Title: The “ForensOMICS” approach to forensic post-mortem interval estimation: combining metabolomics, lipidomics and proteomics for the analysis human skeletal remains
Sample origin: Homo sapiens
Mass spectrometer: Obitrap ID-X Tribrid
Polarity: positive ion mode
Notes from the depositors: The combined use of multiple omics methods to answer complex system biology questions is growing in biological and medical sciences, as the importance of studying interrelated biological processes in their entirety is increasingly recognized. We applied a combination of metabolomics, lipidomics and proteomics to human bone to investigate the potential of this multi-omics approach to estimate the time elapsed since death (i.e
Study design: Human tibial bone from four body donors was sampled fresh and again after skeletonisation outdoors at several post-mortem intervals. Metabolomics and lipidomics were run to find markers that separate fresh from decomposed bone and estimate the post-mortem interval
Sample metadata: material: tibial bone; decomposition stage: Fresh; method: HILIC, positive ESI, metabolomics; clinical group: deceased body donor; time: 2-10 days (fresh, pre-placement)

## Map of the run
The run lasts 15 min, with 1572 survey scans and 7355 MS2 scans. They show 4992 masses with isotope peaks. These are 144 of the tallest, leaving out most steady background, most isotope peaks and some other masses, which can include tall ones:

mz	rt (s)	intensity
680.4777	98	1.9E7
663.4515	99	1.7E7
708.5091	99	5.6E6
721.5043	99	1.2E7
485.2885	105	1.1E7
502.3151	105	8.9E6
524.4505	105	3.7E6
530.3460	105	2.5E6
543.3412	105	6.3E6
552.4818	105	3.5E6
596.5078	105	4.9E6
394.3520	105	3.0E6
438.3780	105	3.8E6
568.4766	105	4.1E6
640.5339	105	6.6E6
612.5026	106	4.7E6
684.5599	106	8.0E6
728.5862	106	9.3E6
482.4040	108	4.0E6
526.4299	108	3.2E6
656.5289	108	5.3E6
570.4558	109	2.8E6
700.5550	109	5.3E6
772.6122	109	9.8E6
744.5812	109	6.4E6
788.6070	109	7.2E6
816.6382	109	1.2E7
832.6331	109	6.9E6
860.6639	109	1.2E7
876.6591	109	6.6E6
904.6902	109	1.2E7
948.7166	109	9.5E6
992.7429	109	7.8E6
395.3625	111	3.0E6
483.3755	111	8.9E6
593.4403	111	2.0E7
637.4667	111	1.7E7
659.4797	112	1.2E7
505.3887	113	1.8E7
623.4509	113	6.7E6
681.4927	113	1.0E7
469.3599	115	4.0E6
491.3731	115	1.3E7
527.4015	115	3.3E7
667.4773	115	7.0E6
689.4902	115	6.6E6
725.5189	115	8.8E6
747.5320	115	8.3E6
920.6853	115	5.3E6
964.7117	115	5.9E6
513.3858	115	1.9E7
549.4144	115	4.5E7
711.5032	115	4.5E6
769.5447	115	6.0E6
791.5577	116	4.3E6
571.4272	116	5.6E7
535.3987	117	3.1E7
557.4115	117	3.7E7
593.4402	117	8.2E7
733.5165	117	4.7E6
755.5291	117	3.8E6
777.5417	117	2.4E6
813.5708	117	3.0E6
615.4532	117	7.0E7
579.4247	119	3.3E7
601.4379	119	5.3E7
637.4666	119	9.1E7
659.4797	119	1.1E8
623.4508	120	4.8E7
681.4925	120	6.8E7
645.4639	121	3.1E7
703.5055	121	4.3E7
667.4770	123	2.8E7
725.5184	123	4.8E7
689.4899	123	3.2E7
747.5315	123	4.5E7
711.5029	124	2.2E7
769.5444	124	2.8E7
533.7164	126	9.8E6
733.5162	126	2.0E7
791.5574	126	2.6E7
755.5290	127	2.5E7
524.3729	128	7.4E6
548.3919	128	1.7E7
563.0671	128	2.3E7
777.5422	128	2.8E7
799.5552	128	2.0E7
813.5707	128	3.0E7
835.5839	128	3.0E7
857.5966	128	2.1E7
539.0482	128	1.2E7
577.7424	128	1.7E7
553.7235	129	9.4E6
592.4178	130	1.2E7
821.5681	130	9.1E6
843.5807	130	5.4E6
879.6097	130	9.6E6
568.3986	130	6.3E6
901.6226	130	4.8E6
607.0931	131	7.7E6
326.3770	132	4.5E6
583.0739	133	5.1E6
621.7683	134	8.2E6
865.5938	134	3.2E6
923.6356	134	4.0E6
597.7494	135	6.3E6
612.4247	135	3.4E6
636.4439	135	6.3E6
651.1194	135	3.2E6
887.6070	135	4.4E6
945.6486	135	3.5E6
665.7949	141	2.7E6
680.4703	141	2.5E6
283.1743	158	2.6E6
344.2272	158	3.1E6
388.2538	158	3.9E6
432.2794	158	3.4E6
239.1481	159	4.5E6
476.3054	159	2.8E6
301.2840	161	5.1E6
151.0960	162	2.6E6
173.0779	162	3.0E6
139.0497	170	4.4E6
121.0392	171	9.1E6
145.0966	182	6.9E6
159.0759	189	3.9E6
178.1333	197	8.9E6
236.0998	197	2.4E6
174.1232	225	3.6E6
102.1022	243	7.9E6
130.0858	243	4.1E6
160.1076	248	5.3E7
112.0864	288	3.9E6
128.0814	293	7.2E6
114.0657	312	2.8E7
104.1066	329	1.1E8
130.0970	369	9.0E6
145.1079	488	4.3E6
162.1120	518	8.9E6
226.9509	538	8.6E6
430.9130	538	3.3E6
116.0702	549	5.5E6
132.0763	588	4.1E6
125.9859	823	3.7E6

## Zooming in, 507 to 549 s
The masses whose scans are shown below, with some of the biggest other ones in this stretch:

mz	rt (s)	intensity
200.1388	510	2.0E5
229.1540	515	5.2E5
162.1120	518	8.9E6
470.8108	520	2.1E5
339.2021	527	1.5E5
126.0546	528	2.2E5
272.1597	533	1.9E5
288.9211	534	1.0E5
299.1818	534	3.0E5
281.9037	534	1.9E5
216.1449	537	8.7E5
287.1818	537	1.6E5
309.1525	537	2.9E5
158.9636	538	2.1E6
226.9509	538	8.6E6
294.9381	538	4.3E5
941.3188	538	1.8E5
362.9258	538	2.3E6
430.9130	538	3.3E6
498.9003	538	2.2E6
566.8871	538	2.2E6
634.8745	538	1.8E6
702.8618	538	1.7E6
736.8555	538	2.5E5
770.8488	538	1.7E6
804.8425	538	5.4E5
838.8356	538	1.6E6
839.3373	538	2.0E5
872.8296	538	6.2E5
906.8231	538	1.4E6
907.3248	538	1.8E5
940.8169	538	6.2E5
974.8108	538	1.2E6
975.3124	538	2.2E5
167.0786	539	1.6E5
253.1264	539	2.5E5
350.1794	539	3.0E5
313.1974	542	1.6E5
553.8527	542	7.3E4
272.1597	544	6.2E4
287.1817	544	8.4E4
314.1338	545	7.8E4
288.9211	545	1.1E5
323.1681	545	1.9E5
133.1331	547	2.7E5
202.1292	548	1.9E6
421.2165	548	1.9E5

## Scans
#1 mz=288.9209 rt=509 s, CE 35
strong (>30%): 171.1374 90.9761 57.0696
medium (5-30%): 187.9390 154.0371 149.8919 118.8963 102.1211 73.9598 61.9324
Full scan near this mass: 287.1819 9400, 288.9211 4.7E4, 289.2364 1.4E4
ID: No formula scored well. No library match.

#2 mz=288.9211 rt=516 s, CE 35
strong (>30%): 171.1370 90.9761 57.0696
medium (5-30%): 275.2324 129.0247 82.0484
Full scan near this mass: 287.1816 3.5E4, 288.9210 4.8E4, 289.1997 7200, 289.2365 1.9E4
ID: No formula scored well. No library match.

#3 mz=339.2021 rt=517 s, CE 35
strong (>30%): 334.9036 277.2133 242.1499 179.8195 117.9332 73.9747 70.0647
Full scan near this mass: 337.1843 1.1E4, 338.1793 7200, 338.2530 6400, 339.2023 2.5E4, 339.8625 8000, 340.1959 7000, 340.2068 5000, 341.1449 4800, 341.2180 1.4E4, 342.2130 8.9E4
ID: Composition C16H27N4O4+; not identified further. A better scan would help confirm this. Much of the strong signal is not assigned to this ion.

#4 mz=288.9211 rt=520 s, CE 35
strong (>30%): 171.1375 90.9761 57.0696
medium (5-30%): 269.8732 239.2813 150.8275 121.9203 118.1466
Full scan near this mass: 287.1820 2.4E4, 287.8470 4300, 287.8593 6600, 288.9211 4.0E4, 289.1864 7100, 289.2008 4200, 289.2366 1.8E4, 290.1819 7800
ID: No formula scored well. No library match.

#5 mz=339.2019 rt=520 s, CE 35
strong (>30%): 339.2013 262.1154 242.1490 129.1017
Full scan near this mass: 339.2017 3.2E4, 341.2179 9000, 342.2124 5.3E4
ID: Likely formula C16H26N4O4 ([M+H]+, ion C16H27N4O4+). Likely class: Carboxylic acids and derivatives. A better scan would help confirm this.
Peaks:
- 129.1017 C6H13N2O+
- 242.1490 C11H20N3O3+
- 339.2013 C16H27N4O4+ (precursor)

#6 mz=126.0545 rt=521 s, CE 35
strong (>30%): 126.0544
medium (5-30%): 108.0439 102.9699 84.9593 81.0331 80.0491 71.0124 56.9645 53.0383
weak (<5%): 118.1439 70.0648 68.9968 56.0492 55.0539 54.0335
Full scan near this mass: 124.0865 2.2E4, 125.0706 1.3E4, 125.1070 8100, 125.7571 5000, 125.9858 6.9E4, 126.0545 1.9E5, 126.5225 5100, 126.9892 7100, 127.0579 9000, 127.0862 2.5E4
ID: Likely formula C6H7NO2 ([M+H]+, ion C6H8NO2+).
Chance of each structure for C6H7NO2 [M+H]+:
- 2-methyl-4H-1,4-oxazepin-5-one, CC1=CNC(=O)C=CO1, p=0.05
- 5-hydroxy-2-methyl-3H-pyridin-4-one, CC1=NC=C(O)C(=O)C1, p=0.04
- 5-hydroxy-6-methyl-3H-pyridin-4-one, CC1=C(O)C(=O)CC=N1, p=0.03
- not listed, p=0.88
Peaks:
- 53.0383 C4H5+
- 54.0335 C3H4N+
- 55.0539 C4H7+
- 56.0492 C3H6N+
- 68.9968 C3HO2+
- 70.0648 C4H8N+
- 71.0124 C3H3O2+
- 80.0491 C5H6N+
- 81.0331 C5H5O+
- 108.0439 C6H6NO+
- 126.0544 C6H8NO2+ (precursor)

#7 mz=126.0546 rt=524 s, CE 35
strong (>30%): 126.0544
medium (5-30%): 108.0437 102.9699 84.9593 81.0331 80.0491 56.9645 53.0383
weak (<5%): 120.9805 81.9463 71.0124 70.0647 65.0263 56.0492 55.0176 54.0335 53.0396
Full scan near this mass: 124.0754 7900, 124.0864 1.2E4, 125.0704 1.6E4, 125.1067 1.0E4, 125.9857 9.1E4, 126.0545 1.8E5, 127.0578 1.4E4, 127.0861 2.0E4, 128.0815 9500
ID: Composition C6H8NO2+; not identified further. May be an in-source fragment.
Peaks:
- 53.0383 C4H5+
- 54.0335 C3H4N+
- 55.0176 C3H3O+
- 56.0492 C3H6N+
- 65.0263 C4H3N+•
- 70.0647 C4H8N+
- 71.0124 C3H3O2+
- 80.0491 C5H6N+
- 81.0331 C5H5O+
- 108.0437 C6H6NO+
- 126.0544 C6H8NO2+ (precursor)

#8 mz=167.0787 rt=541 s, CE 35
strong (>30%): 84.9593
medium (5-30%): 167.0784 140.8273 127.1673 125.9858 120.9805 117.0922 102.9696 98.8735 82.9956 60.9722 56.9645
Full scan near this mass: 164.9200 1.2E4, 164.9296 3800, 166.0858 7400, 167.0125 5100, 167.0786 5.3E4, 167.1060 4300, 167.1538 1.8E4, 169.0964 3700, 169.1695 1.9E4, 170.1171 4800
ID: Likely inorganic or metal-containing ion.

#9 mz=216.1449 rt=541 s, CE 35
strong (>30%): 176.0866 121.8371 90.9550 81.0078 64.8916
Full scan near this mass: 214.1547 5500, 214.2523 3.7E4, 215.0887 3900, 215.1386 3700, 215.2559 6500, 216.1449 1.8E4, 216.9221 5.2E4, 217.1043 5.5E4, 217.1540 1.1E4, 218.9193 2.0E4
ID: Ion formula probably C8H18N5O2+. A better scan would help confirm this. Much of the strong signal is not assigned to this ion.

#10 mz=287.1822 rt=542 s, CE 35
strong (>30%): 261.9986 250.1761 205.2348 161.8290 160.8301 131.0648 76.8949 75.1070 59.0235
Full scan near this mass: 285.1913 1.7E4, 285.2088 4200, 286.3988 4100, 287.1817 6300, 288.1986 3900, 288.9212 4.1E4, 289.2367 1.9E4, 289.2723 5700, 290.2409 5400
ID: Composition C11H23N6O3+; not identified further. A better scan would help confirm this. Much of the strong signal is not assigned to this ion.

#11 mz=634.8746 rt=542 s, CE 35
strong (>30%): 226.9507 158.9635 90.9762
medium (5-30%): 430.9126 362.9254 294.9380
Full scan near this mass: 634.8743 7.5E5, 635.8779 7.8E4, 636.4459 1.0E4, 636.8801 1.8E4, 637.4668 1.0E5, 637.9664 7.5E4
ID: Likely salt cluster ion.

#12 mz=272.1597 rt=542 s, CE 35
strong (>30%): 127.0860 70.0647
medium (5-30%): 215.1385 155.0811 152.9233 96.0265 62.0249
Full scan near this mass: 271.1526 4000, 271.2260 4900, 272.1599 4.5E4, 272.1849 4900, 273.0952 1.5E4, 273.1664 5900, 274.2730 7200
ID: Tentatively Gly-Pro-Val, CC(C)C(NC(=O)C1CCCN1C(=O)CN)C(=O)O or a related isomer (C12H21N3O4, [M+H]+). Likely class: Polypeptides.
Peaks:
- 70.0647 C4H8N+
- 127.0860 C6H11N2O+
- 155.0811 C7H11N2O2+
- 215.1385 C10H19N2O3+

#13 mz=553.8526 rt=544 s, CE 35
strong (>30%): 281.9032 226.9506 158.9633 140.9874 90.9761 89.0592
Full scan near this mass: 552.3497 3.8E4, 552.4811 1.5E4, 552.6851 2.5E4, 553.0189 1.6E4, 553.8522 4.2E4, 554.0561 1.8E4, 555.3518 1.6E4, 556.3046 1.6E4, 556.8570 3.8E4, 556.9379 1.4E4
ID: Likely inorganic or metal-containing ion.

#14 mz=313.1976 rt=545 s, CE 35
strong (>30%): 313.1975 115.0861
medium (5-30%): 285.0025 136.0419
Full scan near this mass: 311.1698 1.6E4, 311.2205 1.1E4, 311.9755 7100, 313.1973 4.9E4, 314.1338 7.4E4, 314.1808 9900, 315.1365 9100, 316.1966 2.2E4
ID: Composition C13H25N6O3+; not identified further. A better scan would help confirm this.

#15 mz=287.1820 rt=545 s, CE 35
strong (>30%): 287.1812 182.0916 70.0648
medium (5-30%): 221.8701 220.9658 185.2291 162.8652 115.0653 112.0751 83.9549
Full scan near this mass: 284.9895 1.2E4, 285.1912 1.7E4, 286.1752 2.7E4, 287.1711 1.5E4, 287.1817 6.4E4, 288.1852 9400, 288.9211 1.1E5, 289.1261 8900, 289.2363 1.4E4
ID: Composition C11H23N6O3+; not identified further. A better scan would help confirm this.

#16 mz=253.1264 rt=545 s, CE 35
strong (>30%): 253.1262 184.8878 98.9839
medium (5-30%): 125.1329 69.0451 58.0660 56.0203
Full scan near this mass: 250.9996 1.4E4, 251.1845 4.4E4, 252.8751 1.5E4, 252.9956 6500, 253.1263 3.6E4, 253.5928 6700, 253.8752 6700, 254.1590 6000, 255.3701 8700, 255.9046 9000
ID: Composition C9H18N4NaO3+; not identified further. This ion alone may not settle the call.

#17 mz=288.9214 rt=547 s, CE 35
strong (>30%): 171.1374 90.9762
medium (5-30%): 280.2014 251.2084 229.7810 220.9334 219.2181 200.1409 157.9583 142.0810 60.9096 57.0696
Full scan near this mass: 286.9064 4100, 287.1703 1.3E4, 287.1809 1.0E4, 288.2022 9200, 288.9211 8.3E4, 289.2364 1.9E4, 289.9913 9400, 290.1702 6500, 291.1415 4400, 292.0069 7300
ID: No formula scored well. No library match.

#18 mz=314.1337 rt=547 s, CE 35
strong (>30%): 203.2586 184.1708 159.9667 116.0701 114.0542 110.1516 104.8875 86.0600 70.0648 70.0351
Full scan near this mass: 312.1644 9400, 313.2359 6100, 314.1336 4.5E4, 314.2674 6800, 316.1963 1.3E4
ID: Ion formula probably C13H20N3O6+.
Chance of each structure:
- Asp-Thr-Pro, CC(O)C(NC(=O)C(N)CC(=O)O)C(=O)N1CCCC1C(=O)O as [M+H-H2O]+, p=0.06
- C=C(NC(=O)CCC(N)C(=O)O)C(=O)N1CCCC1C(=O)O as [M+H]+ (in silico), p=0.05
- CC=C(N)C(=O)NC(CC(=O)O)C(=O)N1CCCC1C(=O)O as [M+H]+ (in silico), p=0.03
- not listed, p=0.86
Peaks:
- 70.0648 C4H8N+
- 86.0600 C4H8NO+
- 114.0542 C5H8NO2+
- 116.0701 C5H10NO2+

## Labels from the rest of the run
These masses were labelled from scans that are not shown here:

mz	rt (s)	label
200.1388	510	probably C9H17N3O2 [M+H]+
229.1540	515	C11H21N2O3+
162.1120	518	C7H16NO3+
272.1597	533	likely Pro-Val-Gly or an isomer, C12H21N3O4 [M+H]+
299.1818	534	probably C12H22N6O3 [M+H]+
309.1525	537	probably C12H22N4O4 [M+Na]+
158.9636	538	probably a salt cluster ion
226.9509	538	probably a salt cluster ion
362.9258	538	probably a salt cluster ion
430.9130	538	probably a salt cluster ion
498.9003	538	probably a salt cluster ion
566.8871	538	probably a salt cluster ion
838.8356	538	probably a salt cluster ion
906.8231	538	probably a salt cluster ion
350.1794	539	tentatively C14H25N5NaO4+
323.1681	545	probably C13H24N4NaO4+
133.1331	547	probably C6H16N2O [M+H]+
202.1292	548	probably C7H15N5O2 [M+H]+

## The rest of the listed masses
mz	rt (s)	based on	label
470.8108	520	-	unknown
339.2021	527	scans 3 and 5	probably C16H26N4O4 [M+H]+
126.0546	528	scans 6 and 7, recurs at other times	probably C6H7NO2 [M+H]+ (perhaps background, or a peak's tail)
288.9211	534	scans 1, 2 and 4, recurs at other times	unknown (perhaps background, or a peak's tail)
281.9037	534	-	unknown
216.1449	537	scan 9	tentatively C8H18N5O2+ (the spectrum may be mixed)
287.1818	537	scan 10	probably C11H23N6O3+ (the spectrum may be mixed)
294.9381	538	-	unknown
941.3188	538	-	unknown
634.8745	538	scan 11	probably a salt cluster ion
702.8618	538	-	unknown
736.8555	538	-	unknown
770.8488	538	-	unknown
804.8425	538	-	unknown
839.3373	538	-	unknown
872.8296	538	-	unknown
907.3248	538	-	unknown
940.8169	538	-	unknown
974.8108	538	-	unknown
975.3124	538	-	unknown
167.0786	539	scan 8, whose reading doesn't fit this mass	unknown
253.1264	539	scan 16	probably C9H18N4NaO3+
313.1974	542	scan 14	probably C13H25N6O3+
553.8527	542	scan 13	probably an inorganic or metal-containing ion
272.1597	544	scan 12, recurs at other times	tentatively Gly-Pro-Val or an isomer, C12H21N3O4 [M+H]+ (perhaps background, or a peak's tail)
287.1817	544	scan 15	probably C11H23N6O3+
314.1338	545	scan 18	tentatively C13H20N3O6+
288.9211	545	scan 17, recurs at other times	unknown (perhaps background, or a peak's tail)
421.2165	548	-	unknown